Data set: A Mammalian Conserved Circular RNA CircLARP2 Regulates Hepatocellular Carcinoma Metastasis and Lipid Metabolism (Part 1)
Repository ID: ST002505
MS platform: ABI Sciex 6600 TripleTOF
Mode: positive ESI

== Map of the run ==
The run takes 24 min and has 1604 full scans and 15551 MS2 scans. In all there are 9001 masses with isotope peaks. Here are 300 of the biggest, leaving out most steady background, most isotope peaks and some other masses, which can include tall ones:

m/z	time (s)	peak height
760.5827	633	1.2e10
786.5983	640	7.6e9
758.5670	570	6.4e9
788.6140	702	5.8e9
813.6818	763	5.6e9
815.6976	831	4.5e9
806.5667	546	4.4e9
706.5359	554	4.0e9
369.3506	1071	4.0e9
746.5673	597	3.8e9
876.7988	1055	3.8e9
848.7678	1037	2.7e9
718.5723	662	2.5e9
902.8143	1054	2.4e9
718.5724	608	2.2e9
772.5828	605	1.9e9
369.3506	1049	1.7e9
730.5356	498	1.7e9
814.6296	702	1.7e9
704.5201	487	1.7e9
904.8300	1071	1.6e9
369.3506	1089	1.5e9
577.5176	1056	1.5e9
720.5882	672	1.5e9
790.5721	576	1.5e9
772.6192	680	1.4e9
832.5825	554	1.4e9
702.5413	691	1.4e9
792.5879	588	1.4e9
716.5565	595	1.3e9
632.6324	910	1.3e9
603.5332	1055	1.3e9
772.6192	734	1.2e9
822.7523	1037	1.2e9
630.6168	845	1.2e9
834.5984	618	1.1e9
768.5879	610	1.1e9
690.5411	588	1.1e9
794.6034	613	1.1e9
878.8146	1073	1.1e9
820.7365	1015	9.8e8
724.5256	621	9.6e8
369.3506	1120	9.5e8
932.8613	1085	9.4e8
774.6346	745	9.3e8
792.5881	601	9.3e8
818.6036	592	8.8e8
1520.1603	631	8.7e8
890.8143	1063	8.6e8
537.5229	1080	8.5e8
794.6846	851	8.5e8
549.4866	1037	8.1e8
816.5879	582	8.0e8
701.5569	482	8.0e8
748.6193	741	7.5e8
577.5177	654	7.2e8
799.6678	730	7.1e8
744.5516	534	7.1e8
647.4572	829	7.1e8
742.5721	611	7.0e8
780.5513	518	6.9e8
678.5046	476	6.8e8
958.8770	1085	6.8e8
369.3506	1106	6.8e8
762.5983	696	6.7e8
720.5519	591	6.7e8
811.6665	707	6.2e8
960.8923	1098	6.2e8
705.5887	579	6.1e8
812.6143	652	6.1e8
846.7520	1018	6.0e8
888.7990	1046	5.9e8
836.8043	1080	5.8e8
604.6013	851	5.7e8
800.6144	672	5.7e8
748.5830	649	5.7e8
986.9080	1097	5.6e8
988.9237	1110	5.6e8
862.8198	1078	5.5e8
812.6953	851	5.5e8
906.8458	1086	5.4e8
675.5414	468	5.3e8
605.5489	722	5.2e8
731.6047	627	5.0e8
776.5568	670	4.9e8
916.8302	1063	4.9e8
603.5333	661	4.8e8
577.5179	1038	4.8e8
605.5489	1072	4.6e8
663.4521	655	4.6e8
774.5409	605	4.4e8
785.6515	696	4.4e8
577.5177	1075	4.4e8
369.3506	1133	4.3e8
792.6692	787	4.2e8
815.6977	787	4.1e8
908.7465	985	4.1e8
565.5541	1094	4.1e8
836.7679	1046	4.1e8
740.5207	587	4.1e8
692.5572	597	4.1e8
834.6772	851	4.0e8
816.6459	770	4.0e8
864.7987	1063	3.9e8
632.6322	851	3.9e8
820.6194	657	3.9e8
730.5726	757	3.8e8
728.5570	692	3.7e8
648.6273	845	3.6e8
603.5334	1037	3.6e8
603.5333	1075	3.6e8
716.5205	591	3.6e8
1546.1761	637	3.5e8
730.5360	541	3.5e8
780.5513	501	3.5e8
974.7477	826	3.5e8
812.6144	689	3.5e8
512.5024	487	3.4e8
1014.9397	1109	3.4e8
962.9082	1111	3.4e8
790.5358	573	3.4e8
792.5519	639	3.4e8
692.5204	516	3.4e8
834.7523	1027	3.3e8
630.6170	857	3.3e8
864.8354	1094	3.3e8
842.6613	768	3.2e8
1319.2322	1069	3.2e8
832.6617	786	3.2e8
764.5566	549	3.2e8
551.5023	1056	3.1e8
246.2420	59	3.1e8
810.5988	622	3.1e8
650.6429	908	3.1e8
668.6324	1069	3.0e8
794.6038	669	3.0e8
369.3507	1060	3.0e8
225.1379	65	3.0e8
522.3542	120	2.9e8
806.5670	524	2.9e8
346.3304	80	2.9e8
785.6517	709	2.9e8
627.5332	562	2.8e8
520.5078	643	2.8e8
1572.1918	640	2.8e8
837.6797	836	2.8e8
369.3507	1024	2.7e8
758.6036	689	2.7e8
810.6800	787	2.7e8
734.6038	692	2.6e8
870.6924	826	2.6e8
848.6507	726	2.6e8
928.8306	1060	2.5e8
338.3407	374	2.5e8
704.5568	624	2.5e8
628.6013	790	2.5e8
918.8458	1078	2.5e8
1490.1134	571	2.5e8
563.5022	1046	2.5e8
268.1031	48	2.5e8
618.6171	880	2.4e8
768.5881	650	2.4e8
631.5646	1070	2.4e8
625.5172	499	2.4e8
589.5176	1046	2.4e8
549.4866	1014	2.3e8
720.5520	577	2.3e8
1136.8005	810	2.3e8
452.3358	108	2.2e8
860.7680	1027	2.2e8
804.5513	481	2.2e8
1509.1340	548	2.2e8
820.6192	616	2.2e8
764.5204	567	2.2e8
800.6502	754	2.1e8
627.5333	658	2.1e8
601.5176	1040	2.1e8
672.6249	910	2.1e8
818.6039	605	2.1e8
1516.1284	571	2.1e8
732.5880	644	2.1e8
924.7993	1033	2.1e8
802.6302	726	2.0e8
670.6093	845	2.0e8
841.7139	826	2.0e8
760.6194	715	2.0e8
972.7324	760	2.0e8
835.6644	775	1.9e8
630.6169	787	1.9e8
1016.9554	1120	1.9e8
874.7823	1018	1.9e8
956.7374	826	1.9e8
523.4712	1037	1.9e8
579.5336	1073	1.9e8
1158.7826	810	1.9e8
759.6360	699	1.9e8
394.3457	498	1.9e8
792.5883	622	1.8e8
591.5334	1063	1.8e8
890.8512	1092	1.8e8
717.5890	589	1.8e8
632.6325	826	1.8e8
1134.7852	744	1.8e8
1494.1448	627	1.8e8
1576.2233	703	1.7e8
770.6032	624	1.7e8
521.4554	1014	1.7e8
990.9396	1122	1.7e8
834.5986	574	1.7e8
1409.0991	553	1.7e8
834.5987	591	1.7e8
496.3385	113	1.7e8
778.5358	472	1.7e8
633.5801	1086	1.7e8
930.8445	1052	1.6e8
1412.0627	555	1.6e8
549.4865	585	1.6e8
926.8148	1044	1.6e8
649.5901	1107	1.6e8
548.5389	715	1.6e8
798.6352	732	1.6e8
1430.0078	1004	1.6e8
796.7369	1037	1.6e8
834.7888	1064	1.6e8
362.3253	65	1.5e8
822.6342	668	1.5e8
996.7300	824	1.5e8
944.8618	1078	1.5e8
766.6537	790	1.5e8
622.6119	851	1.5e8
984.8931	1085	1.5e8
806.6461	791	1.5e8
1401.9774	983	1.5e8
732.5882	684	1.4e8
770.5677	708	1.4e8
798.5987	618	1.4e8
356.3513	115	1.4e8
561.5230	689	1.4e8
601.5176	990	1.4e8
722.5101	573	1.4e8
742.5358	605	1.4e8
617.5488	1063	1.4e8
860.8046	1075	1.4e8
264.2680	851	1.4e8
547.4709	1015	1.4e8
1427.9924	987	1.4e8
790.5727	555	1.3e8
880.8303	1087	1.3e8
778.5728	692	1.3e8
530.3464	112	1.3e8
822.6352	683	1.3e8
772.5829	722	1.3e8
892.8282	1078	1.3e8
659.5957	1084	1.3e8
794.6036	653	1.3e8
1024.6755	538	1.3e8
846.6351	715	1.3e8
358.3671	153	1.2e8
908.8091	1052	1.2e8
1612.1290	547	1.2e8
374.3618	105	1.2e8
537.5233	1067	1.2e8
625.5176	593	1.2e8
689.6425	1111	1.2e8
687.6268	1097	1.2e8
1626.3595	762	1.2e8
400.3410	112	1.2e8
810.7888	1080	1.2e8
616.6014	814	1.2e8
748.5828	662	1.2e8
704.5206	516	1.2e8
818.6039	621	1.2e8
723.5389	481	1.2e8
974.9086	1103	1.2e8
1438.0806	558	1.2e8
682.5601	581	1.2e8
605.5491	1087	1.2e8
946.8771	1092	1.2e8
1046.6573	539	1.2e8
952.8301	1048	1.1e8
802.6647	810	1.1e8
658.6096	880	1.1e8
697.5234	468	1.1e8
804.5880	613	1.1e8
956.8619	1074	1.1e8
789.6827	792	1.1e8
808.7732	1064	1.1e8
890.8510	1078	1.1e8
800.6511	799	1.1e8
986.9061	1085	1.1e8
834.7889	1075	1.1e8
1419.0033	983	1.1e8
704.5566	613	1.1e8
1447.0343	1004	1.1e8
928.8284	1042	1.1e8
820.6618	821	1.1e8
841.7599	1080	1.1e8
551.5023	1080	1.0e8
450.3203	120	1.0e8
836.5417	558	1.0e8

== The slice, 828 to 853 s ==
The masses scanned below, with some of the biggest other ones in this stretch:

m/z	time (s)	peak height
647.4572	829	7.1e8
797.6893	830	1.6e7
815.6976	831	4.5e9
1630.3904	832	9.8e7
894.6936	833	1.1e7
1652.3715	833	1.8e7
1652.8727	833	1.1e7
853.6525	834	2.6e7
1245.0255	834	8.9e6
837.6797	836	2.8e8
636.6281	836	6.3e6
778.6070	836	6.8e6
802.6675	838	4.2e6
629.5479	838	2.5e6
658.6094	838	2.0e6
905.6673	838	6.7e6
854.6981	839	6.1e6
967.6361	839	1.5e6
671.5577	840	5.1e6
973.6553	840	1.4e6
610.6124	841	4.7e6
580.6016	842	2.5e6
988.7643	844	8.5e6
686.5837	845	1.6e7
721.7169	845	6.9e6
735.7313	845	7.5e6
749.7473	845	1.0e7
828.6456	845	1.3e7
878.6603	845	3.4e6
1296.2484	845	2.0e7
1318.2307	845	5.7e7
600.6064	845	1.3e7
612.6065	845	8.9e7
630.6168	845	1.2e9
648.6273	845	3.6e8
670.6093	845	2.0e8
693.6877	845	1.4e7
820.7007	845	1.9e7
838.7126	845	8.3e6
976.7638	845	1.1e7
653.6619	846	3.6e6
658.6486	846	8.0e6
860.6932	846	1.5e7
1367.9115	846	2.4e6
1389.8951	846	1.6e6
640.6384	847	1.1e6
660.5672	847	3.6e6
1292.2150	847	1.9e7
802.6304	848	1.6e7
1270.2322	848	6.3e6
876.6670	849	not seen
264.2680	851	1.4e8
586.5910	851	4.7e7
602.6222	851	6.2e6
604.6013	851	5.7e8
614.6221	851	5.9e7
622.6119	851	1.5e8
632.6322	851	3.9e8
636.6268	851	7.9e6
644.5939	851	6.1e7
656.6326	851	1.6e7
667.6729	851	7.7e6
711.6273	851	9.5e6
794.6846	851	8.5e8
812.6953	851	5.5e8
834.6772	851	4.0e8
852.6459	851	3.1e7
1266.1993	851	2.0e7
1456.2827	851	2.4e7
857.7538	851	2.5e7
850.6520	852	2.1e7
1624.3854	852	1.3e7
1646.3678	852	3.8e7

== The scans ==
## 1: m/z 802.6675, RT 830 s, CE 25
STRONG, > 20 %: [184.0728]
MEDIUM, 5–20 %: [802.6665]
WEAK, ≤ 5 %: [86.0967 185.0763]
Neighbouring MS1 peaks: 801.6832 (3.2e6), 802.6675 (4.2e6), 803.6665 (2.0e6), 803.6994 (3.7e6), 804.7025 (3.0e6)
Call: Likely the lipid PC O-38:1 (C46H92NO7P, [M+H]+).
Peak assignments: 802.6665: C46H93NO7P+ precursor | 184.0728: C5H15NO4P+

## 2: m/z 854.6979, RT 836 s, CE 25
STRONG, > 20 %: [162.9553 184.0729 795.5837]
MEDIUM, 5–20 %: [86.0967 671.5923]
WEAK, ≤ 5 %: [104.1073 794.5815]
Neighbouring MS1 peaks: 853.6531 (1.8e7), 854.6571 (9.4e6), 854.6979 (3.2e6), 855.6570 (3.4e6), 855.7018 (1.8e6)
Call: Likely formula C50H96NO7P ([M+H]+, ion C50H97NO7P+). The spectrum may be mixed.
Peak assignments: 184.0729: C5H15NO4P+ | 86.0967: C5H12N+

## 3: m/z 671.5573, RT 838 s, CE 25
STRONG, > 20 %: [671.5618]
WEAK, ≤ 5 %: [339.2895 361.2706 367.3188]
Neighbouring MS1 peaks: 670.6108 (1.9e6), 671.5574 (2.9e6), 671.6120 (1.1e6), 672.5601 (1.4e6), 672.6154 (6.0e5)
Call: Likely formula C41H76O5 ([M+Na]+, ion C41H76NaO5+).
Peak assignments: 671.5618: C41H76NaO5+ precursor | 367.3188: C21H44NaO3+ | 361.2706: C21H38NaO3+ | 339.2895: C21H39O3+

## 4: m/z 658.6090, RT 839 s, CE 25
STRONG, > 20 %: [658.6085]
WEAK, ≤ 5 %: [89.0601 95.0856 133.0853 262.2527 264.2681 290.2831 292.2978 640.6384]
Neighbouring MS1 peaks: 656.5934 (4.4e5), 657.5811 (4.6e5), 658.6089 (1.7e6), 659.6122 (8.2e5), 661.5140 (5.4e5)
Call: Tentatively the lipid Cer 41:1;O2 (C41H81NO3, [M+Na]+). This ion alone may not settle the call.
Peak assignments: 658.6085: C41H81NNaO3+ precursor | 292.2978: C18H39NNa+ | 264.2681: C18H34N+ | 262.2527: C18H32N+ | 95.0856: C7H11+

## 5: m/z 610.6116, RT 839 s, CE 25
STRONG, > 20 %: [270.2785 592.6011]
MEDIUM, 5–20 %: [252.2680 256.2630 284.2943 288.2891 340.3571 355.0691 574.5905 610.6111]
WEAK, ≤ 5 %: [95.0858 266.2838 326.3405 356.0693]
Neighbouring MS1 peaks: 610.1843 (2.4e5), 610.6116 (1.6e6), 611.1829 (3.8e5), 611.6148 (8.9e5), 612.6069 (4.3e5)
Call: Composition C39H80NO3+; not identified further.

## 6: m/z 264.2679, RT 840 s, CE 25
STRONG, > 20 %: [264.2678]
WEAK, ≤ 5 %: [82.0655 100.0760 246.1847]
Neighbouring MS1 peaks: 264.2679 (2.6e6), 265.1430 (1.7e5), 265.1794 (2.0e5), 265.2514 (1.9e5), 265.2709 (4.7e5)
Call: Best ion formula, uncertain: C18H34N+.

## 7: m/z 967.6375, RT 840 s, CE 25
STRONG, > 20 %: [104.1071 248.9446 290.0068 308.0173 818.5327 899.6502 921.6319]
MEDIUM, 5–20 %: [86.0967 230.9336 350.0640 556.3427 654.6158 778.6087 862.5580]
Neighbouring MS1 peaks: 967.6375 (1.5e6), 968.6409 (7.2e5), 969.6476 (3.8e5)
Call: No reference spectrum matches. No formula scored well. Low-mass fragments fit 104.1071 C5H14NO+, 86.0967 C5H12N+. Often a marker: 104.1071 (choline); isomers are possible.

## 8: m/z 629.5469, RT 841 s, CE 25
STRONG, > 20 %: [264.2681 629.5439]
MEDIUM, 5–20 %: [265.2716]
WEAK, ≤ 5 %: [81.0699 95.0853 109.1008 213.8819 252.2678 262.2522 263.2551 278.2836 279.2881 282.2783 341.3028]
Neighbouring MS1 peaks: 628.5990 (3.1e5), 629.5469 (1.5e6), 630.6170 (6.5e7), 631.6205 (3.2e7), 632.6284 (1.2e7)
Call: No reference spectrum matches. No formula scored well. Low-mass fragments fit 109.1008 C8H13+, 95.0853 C7H11+.

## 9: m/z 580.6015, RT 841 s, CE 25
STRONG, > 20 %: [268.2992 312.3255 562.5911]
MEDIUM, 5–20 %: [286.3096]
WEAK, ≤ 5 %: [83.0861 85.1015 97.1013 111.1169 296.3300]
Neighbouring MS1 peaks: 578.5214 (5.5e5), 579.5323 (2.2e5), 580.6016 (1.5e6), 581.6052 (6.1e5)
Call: Likely formula C38H77NO2 ([M+H]+, ion C38H78NO2+).
Peak assignments: 562.5911: C38H76NO+ (loss of H2O) | 312.3255: C20H42NO+ | 268.2992: C18H38N+ | 97.1013: C7H13+
Chance of each structure for C38H77NO2 [M+H]+: N-[(2S,3R)-3-hydroxyoctadecan-2-yl]icosanamide, CCCCCCCCCCCCCCCCCCCC(=O)NC(C)C(O)CCCCCCCCCCCCCCC (0.29) | N-(1-hydroxyoctadecan-2-yl)icosanamide, CCCCCCCCCCCCCCCCCCCC(=O)NC(CO)CCCCCCCCCCCCCCCC (0.10) | something else (0.61)

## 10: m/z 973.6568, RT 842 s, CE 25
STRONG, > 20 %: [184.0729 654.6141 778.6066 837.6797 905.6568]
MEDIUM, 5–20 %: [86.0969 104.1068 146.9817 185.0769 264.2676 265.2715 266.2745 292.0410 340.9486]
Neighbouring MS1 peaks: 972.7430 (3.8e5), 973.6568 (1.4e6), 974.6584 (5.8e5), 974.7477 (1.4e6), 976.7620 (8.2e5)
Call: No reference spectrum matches. No formula scored well. Low-mass fragments fit 104.1068 C5H14NO+, 86.0969 C5H12N+.

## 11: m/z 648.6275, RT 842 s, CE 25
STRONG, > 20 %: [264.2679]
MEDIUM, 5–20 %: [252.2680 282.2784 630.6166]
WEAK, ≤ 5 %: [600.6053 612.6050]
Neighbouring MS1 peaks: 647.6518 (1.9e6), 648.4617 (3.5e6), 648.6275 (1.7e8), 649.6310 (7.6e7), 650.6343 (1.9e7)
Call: Cer 18:1;O2/24:1, C42H81NO3, [M+H]+; ceramide by its class-specific fragments. Double-bond positions are not determined.
Peak assignments: 282.2784: C18H36NO+ | 264.2679: C18H34N+ | 252.2680: C17H34N+

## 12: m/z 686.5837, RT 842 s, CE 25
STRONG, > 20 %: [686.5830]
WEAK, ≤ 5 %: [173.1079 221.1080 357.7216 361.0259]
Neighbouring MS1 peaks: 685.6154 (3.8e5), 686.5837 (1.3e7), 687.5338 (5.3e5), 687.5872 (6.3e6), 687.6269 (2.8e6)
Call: Elutes with scan 11, and the two masses fit one molecule, C42H81NO3, as [M+H]+ there and [M+K]+ here. That would make the ion C42H81KNO3+.

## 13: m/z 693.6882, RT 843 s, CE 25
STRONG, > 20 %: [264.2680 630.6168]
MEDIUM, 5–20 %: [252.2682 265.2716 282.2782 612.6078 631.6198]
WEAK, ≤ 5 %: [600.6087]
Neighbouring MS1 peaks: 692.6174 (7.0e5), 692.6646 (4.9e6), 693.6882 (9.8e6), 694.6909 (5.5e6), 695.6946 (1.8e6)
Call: Tentatively the lipid Cer 44:2;O2 (C44H85NO3, [M+NH4]+).
Peak assignments: 630.6168: C42H80NO2+ | 612.6078: C42H78NO+ | 264.2680: C18H34N+ | 252.2682: C17H34N+

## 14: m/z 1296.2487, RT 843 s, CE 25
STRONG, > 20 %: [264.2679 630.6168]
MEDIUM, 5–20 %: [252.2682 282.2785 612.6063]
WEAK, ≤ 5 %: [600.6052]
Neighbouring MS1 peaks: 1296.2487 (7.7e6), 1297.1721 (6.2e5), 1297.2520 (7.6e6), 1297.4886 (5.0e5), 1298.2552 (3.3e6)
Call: Comes out with scan 11, and the two masses fit one molecule, C42H81NO3, as [M+H]+ there and [2M+H]+ here. So this ion is probably C84H163N2O6+.
Peak assignments: 282.2785: C18H36NO+ | 264.2679: C18H34N+ | 252.2682: C17H34N+

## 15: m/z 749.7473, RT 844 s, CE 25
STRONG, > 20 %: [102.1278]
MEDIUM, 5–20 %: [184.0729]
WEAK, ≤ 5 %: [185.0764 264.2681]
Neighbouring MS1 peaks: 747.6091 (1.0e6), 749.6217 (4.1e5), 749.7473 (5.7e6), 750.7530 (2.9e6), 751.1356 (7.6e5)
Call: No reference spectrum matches. Formula candidates: C48H97N2O3+, score 0.42. Low-mass fragments fit 102.1278 C6H16N+.

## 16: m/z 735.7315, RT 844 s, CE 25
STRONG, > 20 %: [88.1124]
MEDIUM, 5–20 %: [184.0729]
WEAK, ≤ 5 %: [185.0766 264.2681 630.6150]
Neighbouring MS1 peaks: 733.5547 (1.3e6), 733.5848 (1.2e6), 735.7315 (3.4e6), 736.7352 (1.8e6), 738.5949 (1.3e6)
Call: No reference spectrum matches. Formula candidates: C47H95N2O3+, score 0.36. Low-mass fragments fit 88.1124 C5H14N+.

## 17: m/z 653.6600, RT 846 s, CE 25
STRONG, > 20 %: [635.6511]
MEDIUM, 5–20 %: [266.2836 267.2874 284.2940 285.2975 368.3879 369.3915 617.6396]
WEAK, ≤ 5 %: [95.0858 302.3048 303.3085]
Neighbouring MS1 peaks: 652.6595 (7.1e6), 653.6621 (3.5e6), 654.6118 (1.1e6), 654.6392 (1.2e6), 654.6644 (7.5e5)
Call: Best ion formula, uncertain: C42H86NO3+. The selected precursor is its M+1 isotope peak.

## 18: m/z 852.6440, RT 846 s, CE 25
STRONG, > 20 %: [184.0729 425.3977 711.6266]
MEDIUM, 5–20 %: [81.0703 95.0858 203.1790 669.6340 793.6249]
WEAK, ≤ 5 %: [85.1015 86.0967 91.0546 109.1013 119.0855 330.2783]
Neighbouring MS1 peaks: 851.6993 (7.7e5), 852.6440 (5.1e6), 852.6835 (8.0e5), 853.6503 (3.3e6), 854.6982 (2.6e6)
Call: Composition C49H91NO8P+; not identified further.

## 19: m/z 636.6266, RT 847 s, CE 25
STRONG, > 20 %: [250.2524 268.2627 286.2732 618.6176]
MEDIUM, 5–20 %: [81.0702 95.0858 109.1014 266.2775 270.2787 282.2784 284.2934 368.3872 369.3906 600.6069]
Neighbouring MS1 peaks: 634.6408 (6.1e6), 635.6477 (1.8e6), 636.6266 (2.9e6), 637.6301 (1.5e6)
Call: Likely formula C41H81NO3 ([M+H]+, ion C41H82NO3+).
Peak assignments: 618.6176: C41H80NO2+ (loss of H2O) | 600.6069: C41H78NO+ (loss of 2 H2O) | 282.2784: C18H36NO+ | 270.2787: C17H36NO+ | 268.2627: C17H34NO+ | 250.2524: C17H32N+ | 109.1014: C8H13+ | 95.0858: C7H11+ | 81.0702: C6H9+

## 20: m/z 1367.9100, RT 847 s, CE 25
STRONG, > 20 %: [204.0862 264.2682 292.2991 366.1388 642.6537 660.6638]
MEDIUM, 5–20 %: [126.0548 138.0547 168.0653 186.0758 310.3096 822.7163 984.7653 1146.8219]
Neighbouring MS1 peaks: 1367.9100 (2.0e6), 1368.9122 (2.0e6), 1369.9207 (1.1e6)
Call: Composition C70H131N2O23+; not identified further.

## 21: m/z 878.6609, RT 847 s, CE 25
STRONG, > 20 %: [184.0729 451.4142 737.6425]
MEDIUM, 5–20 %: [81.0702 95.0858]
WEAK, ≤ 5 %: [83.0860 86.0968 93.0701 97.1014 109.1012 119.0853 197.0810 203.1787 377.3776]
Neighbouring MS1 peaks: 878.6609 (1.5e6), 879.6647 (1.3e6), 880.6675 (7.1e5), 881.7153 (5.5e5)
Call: Composition C51H93NO8P+; not identified further. A better scan would help confirm this.
Peak assignments: 451.4142: C29H55O3+ | 203.1787: C15H23+ | 184.0729: C5H15NO4P+ | 109.1012: C8H13+ | 95.0858: C7H11+ | 81.0702: C6H9+

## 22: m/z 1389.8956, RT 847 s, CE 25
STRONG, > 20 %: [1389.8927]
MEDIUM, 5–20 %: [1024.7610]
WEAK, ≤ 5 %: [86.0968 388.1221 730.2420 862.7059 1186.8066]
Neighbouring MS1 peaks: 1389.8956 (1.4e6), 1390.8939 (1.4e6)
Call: Tentatively CCCCCCCCCCCCCC=CC(O)C(COC1OC(CO)C(OC2OC(CO)C(OC3OC(CO)C(OC4OC(CO)C(O)C(O)C4O)C(O)C3NC(C)=O)C(O)C2O)C(O)C1O)NC(=O)CCCCCCCCCCCCCCCCCCCCCCCCC or a related isomer (C70H130N2O23, [M+Na]+). This ion alone may not settle the call.
Peak assignments: 1389.8927: C70H130N2NaO23+ precursor | 1024.7610: C56H107NNaO13+ | 388.1221: C14H23NNaO10+ | 86.0968: C5H12N+

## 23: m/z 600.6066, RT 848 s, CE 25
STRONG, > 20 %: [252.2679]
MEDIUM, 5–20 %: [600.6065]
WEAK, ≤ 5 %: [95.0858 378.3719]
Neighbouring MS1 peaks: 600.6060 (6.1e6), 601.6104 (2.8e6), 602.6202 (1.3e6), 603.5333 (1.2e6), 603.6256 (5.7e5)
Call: Best ion formula, uncertain: C41H78NO+. A better scan would help confirm this.
Peak assignments: 600.6065: C41H78NO+ precursor | 252.2679: C17H34N+

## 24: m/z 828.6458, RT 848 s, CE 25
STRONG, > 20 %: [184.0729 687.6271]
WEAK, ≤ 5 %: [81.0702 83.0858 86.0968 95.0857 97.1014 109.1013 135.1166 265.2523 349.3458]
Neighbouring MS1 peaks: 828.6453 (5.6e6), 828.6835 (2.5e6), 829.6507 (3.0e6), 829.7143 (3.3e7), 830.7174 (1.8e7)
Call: Composition C47H91NO8P+; not identified further.
Peak assignments: 687.6271: C45H83O4+ (loss of C2H8NO4P) | 184.0729: C5H15NO4P+

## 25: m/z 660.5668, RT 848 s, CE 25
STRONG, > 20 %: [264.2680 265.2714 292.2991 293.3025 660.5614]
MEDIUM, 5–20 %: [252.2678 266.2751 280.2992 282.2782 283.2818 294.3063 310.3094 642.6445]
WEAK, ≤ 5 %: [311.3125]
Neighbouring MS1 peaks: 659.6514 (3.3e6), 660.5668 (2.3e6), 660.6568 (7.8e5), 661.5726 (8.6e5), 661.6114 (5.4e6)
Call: Tentatively the lipid Cer 40:1;O2 (C40H79NO3, [M+K]+). This ion alone may not settle the call.
Peak assignments: 292.2991: C20H38N+ | 280.2992: C19H38N+ | 264.2680: C18H34N+ | 252.2678: C17H34N+

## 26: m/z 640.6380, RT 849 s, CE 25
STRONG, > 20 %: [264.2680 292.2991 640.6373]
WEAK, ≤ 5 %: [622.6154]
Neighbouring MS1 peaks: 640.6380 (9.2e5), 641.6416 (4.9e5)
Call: Tentatively the lipid Cer 44:2;O2 (C44H85NO3, [M+H-2H2O]+). This ion alone may not settle the call.
Peak assignments: 640.6373: C44H82NO+ precursor | 264.2680: C18H34N+

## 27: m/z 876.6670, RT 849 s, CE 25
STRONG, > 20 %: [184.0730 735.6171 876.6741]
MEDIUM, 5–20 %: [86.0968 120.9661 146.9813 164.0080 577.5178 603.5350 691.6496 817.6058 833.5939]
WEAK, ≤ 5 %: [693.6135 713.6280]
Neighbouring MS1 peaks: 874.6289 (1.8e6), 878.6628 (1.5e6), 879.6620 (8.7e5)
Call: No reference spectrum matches. No formula scored well. Low-mass fragments fit 86.0968 C5H12N+.

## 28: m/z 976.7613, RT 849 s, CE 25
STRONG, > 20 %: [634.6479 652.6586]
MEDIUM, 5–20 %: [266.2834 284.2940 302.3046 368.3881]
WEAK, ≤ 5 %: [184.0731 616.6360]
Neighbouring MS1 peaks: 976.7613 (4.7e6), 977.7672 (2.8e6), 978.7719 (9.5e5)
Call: Composition C54H106NO13+; not identified further.

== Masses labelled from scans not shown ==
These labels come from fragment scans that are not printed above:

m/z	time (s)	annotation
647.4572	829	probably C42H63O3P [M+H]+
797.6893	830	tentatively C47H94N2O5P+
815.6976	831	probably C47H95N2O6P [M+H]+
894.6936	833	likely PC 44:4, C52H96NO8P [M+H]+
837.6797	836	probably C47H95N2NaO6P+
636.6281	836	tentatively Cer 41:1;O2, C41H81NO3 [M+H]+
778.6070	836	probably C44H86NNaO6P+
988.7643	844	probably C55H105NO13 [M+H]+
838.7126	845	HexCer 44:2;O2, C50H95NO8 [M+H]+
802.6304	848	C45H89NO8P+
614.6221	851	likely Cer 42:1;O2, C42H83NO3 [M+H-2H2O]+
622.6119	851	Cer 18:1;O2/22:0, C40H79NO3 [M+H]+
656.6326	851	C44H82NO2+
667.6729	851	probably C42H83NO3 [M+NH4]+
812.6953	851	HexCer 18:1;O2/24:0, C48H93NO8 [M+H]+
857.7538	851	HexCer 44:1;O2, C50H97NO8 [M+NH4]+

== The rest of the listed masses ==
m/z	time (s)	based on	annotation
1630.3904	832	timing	probably [2M+H]+ of the molecule that gives 815.6976 (C47H95N2O6P)
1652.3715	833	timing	probably [2M+Na]+ of the molecule that gives 815.6976 (C47H95N2O6P)
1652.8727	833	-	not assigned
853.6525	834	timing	probably [M+K]+ of the molecule that gives 815.6976 (C47H95N2O6P)
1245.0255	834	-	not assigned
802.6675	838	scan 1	likely PC O-38:1, C46H92NO7P [M+H]+
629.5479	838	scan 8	not assigned
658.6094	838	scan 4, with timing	probably [M+Na]+ of the molecule that gives 636.6281 (tentatively Cer 41:1;O2)
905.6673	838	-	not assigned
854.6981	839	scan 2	probably C50H96NO7P [M+H]+ (the spectrum may be mixed)
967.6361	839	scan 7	not assigned
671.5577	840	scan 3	probably C41H76O5 [M+Na]+
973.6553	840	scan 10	not assigned
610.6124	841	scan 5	probably C39H80NO3+
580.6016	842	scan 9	probably C38H77NO2 [M+H]+
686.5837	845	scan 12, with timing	probably [M+K]+ of the molecule that gives 648.6273 (Cer 18:1;O2/24:1)
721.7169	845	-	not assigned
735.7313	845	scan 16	not assigned
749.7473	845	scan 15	not assigned
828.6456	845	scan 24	C47H91NO8P+
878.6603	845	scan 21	probably C51H93NO8P+
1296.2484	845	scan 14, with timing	probably [2M+H]+ of the molecule that gives 648.6273 (Cer 18:1;O2/24:1)
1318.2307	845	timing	probably [2M+Na]+ of the molecule that gives 648.6273 (Cer 18:1;O2/24:1)
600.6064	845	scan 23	tentatively C41H78NO+
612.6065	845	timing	probably [M+H-2H2O]+ of the molecule that gives 648.6273 (Cer 18:1;O2/24:1)
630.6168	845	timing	probably [M+H-H2O]+ of the molecule that gives 648.6273 (Cer 18:1;O2/24:1)
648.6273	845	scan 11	Cer 18:1;O2/24:1, C42H81NO3 [M+H]+
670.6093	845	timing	probably [M+Na]+ of the molecule that gives 648.6273 (Cer 18:1;O2/24:1)
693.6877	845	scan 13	tentatively Cer 44:2;O2, C44H85NO3 [M+NH4]+
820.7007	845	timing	probably [M+H-H2O]+ of the molecule that gives 838.7126 (HexCer 44:2;O2)
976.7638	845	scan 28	probably C54H106NO13+
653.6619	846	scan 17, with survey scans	probably an isotope peak of 652.6580
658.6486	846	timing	probably [M+H-H2O]+ of the molecule that gives 640.6384 (tentatively Cer 44:2;O2)
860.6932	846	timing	probably [M+Na]+ of the molecule that gives 838.7126 (HexCer 44:2;O2)
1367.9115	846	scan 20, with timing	probably [M+H]+ of the molecule that gives 1389.8951 (C70H130N2O23)
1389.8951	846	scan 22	tentatively CCCCCCCCCCCCCC=CC(O)C(COC1OC(CO)C(OC2OC(CO)C(OC3OC(CO)C(OC4OC(CO)C(O)C(O)C4O)C(O)C3NC(C)=O)C(O)C2O)C(O)C1O)NC(=O)CCCCCCCCCCCCCCCCCCCCCCCCC or an isomer, C70H130N2O23 [M+Na]+
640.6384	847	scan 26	tentatively Cer 44:2;O2, C44H85NO3 [M+H-2H2O]+
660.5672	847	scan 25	tentatively Cer 40:1;O2, C40H79NO3 [M+K]+
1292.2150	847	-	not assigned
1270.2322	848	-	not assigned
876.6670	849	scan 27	not assigned
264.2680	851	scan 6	tentatively C18H34N+
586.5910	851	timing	probably [M+H-2H2O]+ of the molecule that gives 622.6119 (Cer 18:1;O2/22:0)
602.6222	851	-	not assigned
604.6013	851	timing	probably [M+H-H2O]+ of the molecule that gives 622.6119 (Cer 18:1;O2/22:0)
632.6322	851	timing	probably [M+H-H2O]+ of the molecule that gives 614.6221 (likely Cer 42:1;O2)
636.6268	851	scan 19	probably C41H81NO3 [M+H]+
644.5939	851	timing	probably [M+Na]+ of the molecule that gives 622.6119 (Cer 18:1;O2/22:0)
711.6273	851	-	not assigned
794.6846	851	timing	probably [M+H-H2O]+ of the molecule that gives 812.6953 (HexCer 18:1;O2/24:0)
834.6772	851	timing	probably [M+Na]+ of the molecule that gives 812.6953 (HexCer 18:1;O2/24:0)
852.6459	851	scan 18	probably C49H91NO8P+
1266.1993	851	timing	probably [2M+Na]+ of the molecule that gives 622.6119 (Cer 18:1;O2/22:0)
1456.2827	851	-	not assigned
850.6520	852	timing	probably [M+K]+ of the molecule that gives 812.6953 (HexCer 18:1;O2/24:0)
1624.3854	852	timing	probably [2M+H]+ of the molecule that gives 812.6953 (HexCer 18:1;O2/24:0)
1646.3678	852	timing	probably [2M+Na]+ of the molecule that gives 812.6953 (HexCer 18:1;O2/24:0)

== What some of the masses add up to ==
- At 831 s, 4 masses probably come from one molecule, C47H95N2O6P: 815.6976 [M+H]+, 853.6525 [M+K]+, 1630.3904 [2M+H]+ and 1652.3715 [2M+Na]+.
- At 836 s, 2 masses probably come from one molecule, tentatively Cer 41:1;O2 (C41H81NO3): 636.6281 [M+H]+ and 658.6094 [M+Na]+.
- At 845 s, 7 masses probably come from one molecule, Cer 18:1;O2/24:1 (C42H81NO3): 648.6273 [M+H]+, 670.6093 [M+Na]+, 686.5837 [M+K]+, 630.6168 [M+H-H2O]+, 612.6065 [M+H-2H2O]+, 1296.2484 [2M+H]+ and 1318.2307 [2M+Na]+.
- At 845 s, 3 masses probably come from one molecule, HexCer 44:2;O2 (C50H95NO8): 838.7126 [M+H]+, 860.6932 [M+Na]+ and 820.7007 [M+H-H2O]+.
- At 846 s, 2 masses probably come from one molecule, tentatively CCCCCCCCCCCCCC=CC(O)C(COC1OC(CO)C(OC2OC(CO)C(OC3OC(CO)C(OC4OC(CO)C(O)C(O)C4O)C(O)C3NC(C)=O)C(O)C2O)C(O)C1O)NC(=O)CCCCCCCCCCCCCCCCCCCCCCCCC or an isomer (C70H130N2O23): 1389.8951 [M+Na]+ and 1367.9115 [M+H]+.
- At 847 s, 2 masses probably come from one molecule, tentatively Cer 44:2;O2 (C44H85NO3): 640.6384 [M+H-2H2O]+ and 658.6486 [M+H-H2O]+.
- At 851 s, 6 masses probably come from one molecule, HexCer 18:1;O2/24:0 (C48H93NO8): 812.6953 [M+H]+, 834.6772 [M+Na]+, 850.6520 [M+K]+, 794.6846 [M+H-H2O]+, 1624.3854 [2M+H]+ and 1646.3678 [2M+Na]+.
- At 851 s, 5 masses probably come from one molecule, Cer 18:1;O2/22:0 (C40H79NO3): 622.6119 [M+H]+, 644.5939 [M+Na]+, 604.6013 [M+H-H2O]+, 586.5910 [M+H-2H2O]+ and 1266.1993 [2M+Na]+.
- At 851 s, 2 masses probably come from one molecule, likely Cer 42:1;O2 (C42H83NO3): 614.6221 [M+H-2H2O]+ and 632.6322 [M+H-H2O]+.